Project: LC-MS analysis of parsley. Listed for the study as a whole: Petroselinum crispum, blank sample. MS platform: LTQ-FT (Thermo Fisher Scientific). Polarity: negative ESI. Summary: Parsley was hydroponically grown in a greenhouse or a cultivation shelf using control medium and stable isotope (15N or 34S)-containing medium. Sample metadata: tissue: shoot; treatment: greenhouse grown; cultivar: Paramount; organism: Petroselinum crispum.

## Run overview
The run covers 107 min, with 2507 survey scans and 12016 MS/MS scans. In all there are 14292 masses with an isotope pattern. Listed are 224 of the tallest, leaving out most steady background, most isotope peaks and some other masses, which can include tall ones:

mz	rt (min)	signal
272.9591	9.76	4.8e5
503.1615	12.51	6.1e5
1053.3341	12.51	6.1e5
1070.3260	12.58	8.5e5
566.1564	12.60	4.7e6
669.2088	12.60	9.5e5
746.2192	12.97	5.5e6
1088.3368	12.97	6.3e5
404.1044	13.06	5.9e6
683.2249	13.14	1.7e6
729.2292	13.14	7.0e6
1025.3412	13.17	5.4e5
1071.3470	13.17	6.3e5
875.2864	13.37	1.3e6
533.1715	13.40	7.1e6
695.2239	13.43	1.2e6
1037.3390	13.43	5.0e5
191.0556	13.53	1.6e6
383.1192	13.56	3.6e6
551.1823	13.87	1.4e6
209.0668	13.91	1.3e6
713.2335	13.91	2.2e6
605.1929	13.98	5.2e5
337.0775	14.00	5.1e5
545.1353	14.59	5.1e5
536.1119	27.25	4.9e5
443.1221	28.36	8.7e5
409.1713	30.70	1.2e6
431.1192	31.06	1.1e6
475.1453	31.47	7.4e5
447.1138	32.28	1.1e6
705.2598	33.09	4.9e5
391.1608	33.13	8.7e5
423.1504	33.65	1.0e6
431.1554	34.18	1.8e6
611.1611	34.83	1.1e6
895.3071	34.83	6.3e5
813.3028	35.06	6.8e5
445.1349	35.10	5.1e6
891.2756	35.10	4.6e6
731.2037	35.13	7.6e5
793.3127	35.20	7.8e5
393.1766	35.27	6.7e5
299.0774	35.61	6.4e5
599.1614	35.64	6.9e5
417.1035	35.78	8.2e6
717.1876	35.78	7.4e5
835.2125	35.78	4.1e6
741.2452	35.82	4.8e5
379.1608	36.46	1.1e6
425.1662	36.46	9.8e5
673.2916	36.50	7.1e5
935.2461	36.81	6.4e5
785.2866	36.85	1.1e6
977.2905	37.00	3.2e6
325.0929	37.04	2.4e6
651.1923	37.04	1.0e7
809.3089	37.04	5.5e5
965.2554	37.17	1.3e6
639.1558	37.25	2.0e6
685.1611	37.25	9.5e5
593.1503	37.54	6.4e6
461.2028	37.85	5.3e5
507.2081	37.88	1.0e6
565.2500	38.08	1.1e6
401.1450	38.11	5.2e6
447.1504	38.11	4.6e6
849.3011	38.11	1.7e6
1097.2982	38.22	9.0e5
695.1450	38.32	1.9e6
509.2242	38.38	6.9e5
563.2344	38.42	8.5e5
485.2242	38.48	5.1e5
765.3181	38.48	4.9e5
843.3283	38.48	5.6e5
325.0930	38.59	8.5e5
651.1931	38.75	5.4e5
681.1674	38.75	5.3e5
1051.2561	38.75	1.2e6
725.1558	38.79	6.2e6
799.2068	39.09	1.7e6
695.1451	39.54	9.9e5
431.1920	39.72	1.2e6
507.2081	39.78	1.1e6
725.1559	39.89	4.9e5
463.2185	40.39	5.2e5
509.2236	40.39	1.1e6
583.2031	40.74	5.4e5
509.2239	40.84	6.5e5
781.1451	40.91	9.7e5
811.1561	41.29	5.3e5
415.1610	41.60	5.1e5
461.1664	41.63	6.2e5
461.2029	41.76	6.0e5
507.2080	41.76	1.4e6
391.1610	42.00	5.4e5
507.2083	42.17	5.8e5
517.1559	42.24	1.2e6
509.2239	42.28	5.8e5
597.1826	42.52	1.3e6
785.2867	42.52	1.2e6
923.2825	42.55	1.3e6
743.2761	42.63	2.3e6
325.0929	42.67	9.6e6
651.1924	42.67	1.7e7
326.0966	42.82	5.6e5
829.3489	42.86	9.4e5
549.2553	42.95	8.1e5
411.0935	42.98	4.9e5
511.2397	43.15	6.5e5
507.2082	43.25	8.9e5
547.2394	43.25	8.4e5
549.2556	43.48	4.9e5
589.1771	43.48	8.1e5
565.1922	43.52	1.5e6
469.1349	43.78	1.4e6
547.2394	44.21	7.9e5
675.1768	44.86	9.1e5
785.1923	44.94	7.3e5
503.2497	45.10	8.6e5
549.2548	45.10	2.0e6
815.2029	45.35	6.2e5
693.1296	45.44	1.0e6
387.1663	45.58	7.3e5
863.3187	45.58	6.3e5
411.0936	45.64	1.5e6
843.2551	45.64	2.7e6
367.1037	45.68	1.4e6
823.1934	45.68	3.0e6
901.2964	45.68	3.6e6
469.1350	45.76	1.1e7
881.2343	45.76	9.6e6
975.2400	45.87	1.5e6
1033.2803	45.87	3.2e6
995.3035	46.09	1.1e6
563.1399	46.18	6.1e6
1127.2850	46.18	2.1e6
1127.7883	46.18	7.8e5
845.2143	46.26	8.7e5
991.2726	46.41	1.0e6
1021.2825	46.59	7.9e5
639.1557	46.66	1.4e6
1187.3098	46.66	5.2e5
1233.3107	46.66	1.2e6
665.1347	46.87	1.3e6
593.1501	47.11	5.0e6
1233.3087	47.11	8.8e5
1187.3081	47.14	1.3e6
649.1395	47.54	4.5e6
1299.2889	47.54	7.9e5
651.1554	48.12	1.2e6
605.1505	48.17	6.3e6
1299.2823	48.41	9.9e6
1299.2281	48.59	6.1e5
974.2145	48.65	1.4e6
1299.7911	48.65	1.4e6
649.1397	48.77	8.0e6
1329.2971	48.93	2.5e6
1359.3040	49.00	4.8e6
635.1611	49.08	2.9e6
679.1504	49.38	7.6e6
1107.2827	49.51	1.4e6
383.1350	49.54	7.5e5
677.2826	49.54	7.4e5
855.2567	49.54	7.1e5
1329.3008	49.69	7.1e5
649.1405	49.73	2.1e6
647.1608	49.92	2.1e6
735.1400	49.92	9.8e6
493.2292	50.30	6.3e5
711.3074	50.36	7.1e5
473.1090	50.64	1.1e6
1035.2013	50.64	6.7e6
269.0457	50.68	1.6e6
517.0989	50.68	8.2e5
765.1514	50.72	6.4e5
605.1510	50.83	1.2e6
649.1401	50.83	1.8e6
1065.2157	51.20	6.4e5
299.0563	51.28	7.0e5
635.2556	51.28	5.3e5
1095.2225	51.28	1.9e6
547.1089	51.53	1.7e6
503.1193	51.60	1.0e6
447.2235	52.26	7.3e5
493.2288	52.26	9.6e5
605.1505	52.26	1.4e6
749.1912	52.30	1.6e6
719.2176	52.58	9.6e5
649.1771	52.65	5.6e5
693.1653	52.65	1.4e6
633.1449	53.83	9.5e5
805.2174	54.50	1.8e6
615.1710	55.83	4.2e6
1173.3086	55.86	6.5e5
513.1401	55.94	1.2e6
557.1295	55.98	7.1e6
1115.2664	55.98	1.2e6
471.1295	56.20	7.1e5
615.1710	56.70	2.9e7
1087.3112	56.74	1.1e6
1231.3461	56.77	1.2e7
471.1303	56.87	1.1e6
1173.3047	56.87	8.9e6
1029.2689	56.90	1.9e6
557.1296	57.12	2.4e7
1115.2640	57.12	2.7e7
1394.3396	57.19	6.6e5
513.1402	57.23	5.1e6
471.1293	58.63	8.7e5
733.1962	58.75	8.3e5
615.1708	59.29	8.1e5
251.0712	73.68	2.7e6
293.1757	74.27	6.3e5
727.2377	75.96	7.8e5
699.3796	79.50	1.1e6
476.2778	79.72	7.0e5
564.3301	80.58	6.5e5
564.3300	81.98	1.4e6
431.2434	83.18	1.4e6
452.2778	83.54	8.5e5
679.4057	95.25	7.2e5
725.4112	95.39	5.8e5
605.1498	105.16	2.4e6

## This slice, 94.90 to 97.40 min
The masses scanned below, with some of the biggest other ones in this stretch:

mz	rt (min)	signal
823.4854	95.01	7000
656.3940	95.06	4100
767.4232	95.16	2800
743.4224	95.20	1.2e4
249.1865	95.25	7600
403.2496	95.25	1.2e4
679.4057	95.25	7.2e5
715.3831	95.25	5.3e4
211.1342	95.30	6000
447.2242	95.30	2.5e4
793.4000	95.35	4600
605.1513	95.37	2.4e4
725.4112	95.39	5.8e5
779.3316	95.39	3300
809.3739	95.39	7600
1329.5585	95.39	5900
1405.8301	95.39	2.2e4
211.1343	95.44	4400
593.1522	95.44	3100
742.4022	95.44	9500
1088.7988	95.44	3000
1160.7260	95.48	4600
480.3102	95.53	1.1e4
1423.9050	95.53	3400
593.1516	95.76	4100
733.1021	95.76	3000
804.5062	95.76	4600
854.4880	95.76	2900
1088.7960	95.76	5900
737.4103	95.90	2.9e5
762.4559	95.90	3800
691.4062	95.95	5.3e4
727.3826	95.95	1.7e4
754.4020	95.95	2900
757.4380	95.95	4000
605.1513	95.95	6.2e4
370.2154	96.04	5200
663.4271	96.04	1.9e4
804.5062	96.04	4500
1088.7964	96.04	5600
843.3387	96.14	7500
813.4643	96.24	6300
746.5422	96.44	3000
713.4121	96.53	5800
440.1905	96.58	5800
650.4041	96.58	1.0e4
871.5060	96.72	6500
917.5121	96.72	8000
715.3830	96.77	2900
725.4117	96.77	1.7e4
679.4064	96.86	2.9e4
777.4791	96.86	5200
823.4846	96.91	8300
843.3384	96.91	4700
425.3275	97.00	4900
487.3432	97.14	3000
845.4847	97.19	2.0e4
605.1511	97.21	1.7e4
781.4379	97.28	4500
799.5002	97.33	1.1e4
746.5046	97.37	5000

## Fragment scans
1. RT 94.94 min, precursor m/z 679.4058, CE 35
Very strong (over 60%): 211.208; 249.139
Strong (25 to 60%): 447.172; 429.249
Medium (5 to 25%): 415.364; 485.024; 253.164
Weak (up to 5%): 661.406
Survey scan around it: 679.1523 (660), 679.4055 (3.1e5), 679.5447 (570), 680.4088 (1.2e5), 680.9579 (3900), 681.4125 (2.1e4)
Ion formula probably C37H59O11-. This ion alone may not settle the call.

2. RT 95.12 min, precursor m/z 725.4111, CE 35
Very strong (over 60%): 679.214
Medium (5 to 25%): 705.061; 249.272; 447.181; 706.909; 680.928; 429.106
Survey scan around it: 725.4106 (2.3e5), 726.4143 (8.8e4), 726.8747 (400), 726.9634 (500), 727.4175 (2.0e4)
Ion formula probably C38H61O13-. A better scan would help confirm this. Much of the strong signal is not assigned to this ion.

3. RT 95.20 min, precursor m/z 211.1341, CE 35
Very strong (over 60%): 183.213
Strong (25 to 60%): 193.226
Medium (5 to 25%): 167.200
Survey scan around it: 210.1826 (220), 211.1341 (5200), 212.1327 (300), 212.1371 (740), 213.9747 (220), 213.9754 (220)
Ion formula probably C12H19O3-. A better scan would help confirm this. Much of the strong signal is not assigned to this ion.

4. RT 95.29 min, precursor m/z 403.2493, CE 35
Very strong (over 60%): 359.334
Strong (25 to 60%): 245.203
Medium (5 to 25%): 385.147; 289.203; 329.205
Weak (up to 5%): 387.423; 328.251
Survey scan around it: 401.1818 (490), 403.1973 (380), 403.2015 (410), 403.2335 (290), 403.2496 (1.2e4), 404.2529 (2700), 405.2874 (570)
Ion formula probably C24H35O5-. A better scan would help confirm this. Much of the strong signal is not assigned to this ion.

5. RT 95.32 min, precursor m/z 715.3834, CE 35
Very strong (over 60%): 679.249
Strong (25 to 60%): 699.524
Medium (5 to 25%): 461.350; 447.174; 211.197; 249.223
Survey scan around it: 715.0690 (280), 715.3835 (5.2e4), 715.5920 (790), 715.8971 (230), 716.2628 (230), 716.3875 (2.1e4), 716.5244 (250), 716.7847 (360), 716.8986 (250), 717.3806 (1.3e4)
This mass peaks at the same time as that of scan 1, and together they fit one molecule, C37H60O11, as [M-H]- there and [M+Cl]- here. That would make the ion C37H60ClO11-.

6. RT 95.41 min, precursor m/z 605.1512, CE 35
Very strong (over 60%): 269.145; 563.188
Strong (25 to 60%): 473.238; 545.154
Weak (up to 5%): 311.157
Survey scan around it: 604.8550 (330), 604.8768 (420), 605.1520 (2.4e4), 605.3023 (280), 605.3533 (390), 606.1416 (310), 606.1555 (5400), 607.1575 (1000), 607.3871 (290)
Ion formula probably C28H29O15-. A better scan would help confirm this. Much of the strong signal is not assigned to this ion.

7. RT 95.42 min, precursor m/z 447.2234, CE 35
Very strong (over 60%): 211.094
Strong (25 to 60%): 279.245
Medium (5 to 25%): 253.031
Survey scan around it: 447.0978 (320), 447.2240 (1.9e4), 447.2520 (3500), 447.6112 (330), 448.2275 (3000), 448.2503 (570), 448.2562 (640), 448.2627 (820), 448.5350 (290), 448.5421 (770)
Ion formula C21H35O10-; adduct and structure open. A better scan would help confirm this. Much of the strong signal is not assigned to this ion.

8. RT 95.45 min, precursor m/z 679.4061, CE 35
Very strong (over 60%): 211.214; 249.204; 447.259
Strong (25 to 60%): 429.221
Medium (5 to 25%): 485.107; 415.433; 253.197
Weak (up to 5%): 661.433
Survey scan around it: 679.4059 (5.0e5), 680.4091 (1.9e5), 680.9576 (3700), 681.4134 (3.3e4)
Ion formula probably C37H59O11-. A better scan would help confirm this. Much of the strong signal is not assigned to this ion.

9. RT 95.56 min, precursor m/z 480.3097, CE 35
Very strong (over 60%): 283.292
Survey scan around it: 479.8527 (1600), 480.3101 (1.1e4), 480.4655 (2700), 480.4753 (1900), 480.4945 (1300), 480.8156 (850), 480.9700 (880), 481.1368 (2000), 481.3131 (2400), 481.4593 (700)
Ion formula probably C23H47NO7P-. A better scan would help confirm this. The spectrum may be mixed.

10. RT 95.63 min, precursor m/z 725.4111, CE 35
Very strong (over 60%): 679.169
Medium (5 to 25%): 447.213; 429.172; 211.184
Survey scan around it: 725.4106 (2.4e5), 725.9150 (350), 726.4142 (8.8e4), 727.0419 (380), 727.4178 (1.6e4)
Ion formula probably C38H61O13-. A better scan would help confirm this. Much of the strong signal is not assigned to this ion.

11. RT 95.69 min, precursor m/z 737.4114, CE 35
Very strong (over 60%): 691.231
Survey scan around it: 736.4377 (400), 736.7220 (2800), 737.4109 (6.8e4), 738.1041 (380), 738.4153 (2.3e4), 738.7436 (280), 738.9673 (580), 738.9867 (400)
Ion formula probably C39H61O13-. This ion alone may not settle the call. Much of the strong signal is not assigned to this ion.

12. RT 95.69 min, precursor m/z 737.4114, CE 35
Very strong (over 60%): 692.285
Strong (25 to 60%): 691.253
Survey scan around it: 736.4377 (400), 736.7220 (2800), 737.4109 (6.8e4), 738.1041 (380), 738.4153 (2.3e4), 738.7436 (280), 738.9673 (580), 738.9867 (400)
Ion formula probably C39H61O13-. This ion alone may not settle the call. Much of the strong signal is not assigned to this ion.

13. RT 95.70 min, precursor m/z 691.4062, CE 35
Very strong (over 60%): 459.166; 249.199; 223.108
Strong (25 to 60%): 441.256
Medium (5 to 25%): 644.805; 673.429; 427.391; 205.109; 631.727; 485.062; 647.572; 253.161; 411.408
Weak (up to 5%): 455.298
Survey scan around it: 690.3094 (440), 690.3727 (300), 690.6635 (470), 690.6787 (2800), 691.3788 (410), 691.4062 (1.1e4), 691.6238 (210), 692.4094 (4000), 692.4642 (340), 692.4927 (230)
Elutes with scan 11, and together they fit one molecule, C38H60O11, as [M+HCOO]- there and [M-H]- here. So this ion is probably C38H59O11-.

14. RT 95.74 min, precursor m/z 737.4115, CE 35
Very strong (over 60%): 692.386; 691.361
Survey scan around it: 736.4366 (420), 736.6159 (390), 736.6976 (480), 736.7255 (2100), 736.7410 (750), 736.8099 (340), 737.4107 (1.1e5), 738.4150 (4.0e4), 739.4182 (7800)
Ion formula probably C39H61O13-. This ion alone may not settle the call. Much of the strong signal is not assigned to this ion.

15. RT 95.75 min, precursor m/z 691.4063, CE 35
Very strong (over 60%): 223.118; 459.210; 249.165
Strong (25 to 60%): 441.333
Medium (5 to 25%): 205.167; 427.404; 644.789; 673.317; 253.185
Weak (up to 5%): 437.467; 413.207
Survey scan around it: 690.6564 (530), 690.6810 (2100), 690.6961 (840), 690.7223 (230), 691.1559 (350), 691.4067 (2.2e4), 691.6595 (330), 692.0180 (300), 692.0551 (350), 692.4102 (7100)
Appears at about the same time as scan 11, and the two masses fit one molecule, C38H60O11, as [M+HCOO]- there and [M-H]- here. The ion is then C38H59O11-.

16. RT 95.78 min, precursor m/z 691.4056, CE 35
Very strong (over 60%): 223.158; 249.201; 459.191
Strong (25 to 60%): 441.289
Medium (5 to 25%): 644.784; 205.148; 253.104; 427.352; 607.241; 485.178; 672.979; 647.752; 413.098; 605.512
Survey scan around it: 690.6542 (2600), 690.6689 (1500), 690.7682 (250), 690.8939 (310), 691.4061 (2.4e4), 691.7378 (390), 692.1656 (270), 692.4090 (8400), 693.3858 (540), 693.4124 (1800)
Elutes with scan 11, and the two masses fit one molecule, C38H60O11, as [M+HCOO]- there and [M-H]- here. That would make the ion C38H59O11-.

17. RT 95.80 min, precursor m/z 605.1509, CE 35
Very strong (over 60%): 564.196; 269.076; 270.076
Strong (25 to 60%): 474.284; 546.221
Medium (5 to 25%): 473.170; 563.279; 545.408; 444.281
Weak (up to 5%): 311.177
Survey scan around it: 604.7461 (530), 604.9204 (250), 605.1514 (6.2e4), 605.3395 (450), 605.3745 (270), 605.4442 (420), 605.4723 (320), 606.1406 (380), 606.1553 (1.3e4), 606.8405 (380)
Ion formula probably C28H29O15-. A better scan would help confirm this. Much of the strong signal is not assigned to this ion.

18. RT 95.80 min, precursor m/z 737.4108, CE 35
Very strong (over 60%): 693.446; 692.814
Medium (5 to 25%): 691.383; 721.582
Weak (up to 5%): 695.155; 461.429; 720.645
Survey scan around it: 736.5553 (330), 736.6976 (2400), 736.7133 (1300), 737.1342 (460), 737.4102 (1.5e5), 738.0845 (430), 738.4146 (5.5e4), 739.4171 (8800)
Ion formula probably C39H61O13-. This ion alone may not settle the call. Much of the strong signal is not assigned to this ion.

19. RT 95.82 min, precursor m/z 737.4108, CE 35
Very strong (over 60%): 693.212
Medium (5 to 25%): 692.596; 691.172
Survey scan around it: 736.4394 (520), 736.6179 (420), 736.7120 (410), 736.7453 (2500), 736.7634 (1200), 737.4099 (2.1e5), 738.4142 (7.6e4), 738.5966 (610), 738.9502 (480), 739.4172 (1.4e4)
Ion formula probably C39H61O13-. This ion alone may not settle the call. Much of the strong signal is not assigned to this ion.

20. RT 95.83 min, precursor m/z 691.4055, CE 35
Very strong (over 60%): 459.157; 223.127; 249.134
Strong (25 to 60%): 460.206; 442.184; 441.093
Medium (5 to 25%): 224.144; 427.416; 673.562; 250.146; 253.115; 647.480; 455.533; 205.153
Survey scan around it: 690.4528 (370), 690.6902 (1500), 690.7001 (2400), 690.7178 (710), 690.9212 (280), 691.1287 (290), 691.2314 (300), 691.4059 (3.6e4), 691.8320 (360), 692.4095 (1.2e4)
Appears at about the same time as scan 11, and together they fit one molecule, C38H60O11, as [M+HCOO]- there and [M-H]- here. That would make the ion C38H59O11-.

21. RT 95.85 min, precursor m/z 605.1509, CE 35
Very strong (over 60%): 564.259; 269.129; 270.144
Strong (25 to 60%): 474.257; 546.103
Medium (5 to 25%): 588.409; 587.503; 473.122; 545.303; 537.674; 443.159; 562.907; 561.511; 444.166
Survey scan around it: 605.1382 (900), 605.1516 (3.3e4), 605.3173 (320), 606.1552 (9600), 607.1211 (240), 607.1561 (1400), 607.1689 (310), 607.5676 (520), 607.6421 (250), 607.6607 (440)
Ion formula probably C28H29O15-. A better scan would help confirm this. Much of the strong signal is not assigned to this ion.

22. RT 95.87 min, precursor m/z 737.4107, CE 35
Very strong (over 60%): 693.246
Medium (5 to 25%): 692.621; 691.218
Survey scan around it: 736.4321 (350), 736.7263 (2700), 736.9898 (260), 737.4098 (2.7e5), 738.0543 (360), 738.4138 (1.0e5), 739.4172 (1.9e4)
Ion formula probably C39H61O13-. This ion alone may not settle the call. Much of the strong signal is not assigned to this ion.

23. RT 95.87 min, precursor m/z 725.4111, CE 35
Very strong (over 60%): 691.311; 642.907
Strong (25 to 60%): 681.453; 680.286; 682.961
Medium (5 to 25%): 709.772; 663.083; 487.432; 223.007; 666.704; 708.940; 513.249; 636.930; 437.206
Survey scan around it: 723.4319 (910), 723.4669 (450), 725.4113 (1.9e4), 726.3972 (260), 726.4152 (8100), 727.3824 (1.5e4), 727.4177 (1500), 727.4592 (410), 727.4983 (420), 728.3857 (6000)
Ion formula probably C38H61O13-. Much of the strong signal is not assigned to this ion.

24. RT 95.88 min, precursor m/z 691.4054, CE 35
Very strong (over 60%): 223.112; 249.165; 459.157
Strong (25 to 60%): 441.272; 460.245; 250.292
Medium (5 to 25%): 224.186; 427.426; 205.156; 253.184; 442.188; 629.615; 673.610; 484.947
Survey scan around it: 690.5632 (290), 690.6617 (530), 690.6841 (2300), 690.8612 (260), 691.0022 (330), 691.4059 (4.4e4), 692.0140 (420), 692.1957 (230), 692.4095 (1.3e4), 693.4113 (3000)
Comes out with scan 11, and together they fit one molecule, C38H60O11, as [M+HCOO]- there and [M-H]- here. The ion is then C38H59O11-.
Annotated peaks: m/z 460.245 C26H36O7-•; m/z 441.272 C20H41O10-; m/z 249.165 C19H21-; m/z 223.112 C16H15O-

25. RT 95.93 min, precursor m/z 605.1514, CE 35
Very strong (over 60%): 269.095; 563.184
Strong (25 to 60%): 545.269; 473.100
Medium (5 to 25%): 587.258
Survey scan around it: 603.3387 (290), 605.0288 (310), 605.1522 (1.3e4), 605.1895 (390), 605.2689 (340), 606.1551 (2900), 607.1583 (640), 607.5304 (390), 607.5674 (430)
Ion formula probably C28H29O15-. A better scan would help confirm this. Much of the strong signal is not assigned to this ion.

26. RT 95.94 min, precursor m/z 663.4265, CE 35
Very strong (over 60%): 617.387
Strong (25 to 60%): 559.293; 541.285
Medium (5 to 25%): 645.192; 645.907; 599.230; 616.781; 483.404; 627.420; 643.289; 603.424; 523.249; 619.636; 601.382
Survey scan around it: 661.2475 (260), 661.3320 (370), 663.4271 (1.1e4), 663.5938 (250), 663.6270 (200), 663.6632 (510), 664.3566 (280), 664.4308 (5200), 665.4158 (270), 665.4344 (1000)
Ion formula probably C41H59O7-. Much of the strong signal is not assigned to this ion.

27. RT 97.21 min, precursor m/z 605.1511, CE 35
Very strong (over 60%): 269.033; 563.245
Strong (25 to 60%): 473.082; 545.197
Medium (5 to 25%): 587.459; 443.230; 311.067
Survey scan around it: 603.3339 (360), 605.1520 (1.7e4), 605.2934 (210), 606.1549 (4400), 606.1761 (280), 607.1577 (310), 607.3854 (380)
Ion formula probably C28H29O15-. A better scan would help confirm this. Much of the strong signal is not assigned to this ion.

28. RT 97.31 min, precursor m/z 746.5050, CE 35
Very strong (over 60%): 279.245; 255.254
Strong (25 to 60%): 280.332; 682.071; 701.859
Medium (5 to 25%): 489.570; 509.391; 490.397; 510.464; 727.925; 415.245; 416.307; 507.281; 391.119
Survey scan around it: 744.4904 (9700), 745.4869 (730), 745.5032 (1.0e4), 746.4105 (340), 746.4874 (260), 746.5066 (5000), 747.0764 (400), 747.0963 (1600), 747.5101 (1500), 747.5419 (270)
Ion formula probably C40H74O10P-. The selected precursor is its M+1 isotope peak.

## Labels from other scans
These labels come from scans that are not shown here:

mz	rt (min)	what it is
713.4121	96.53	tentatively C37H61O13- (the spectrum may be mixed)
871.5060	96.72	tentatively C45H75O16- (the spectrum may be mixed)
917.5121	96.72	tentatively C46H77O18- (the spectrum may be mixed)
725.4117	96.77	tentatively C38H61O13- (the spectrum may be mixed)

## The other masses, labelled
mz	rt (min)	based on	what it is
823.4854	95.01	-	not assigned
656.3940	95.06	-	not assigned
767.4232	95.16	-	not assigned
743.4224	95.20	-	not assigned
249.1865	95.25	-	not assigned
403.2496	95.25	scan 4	tentatively C24H35O5- (the spectrum may be mixed)
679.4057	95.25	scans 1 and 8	tentatively C37H59O11-, which with 715.3831 and 793.4000 fits [M-H]- of C37H60O11
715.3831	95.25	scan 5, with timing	probably [M+Cl]- of the molecule that gives 679.4057 (tentatively C37H60O11)
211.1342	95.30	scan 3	tentatively C12H19O3- (the spectrum may be mixed)
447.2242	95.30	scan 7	probably C21H35O10- (the spectrum may be mixed)
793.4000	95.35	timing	probably [M+CF3COO]- of the molecule that gives 679.4057 (tentatively C37H60O11)
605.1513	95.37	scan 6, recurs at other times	tentatively C28H29O15- (the spectrum may be mixed) (perhaps background, or a peak's tail)
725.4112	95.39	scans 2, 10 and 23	tentatively C38H61O13- (the spectrum may be mixed), which with 742.4022 fits [M+HCOO]- of C37H60O11
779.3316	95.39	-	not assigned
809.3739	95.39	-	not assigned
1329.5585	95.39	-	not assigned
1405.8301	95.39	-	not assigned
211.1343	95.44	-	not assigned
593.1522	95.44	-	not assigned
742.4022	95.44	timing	probably [M+NO3]- of the molecule that gives 725.4112 (tentatively C37H60O11)
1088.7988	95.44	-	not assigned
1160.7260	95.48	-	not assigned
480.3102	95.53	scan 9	tentatively C23H47NO7P- (the spectrum may be mixed)
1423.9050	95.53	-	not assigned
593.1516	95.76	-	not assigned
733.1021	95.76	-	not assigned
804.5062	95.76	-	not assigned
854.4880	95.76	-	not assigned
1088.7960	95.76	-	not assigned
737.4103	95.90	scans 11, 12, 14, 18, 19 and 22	tentatively C39H61O13- (the spectrum may be mixed), which with 691.4062, 727.3826 and 754.4020 fits [M+HCOO]- of C38H60O11
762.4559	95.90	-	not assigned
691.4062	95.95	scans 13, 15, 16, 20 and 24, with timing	probably [M-H]- of the molecule that gives 737.4103 (tentatively C38H60O11)
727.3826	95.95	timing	probably [M+Cl]- of the molecule that gives 737.4103 (tentatively C38H60O11)
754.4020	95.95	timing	probably [M+NO3]- of the molecule that gives 737.4103 (tentatively C38H60O11)
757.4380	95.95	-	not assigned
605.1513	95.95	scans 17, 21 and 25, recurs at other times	tentatively C28H29O15- (the spectrum may be mixed) (perhaps background, or a peak's tail)
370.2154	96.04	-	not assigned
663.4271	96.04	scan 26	tentatively C41H59O7- (the spectrum may be mixed)
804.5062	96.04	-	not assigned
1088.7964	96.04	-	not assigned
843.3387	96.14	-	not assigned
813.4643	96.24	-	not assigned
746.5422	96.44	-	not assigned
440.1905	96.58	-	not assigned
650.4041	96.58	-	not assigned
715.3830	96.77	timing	probably [M+Cl]- of the molecule that gives 725.4117 (tentatively C37H60O11)
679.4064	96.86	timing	probably [M-H]- of the molecule that gives 725.4117 (tentatively C37H60O11)
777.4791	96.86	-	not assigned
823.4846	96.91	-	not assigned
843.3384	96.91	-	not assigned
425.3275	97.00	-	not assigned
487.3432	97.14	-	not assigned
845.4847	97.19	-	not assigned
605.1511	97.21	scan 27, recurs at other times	tentatively C28H29O15- (the spectrum may be mixed) (perhaps background, or a peak's tail)
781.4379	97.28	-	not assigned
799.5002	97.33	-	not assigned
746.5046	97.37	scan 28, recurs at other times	perhaps an isotope peak of C40H74O10P- (perhaps background, or a peak's tail)

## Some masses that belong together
- At 95.25 min, 3 masses probably come from one molecule, C37H60O11: 679.4057 [M-H]-, 715.3831 [M+Cl]- and 793.4000 [M+CF3COO]-.
- At 95.39 min, 2 masses probably come from one molecule, C37H60O11: 725.4112 [M+HCOO]- and 742.4022 [M+NO3]-.
- At 95.90 min, 4 masses probably come from one molecule, C38H60O11: 737.4103 [M+HCOO]-, 691.4062 [M-H]-, 727.3826 [M+Cl]- and 754.4020 [M+NO3]-.
- At 96.77 min, 3 masses probably come from one molecule, C37H60O11: 725.4117 [M+HCOO]-, 679.4064 [M-H]- and 715.3830 [M+Cl]-.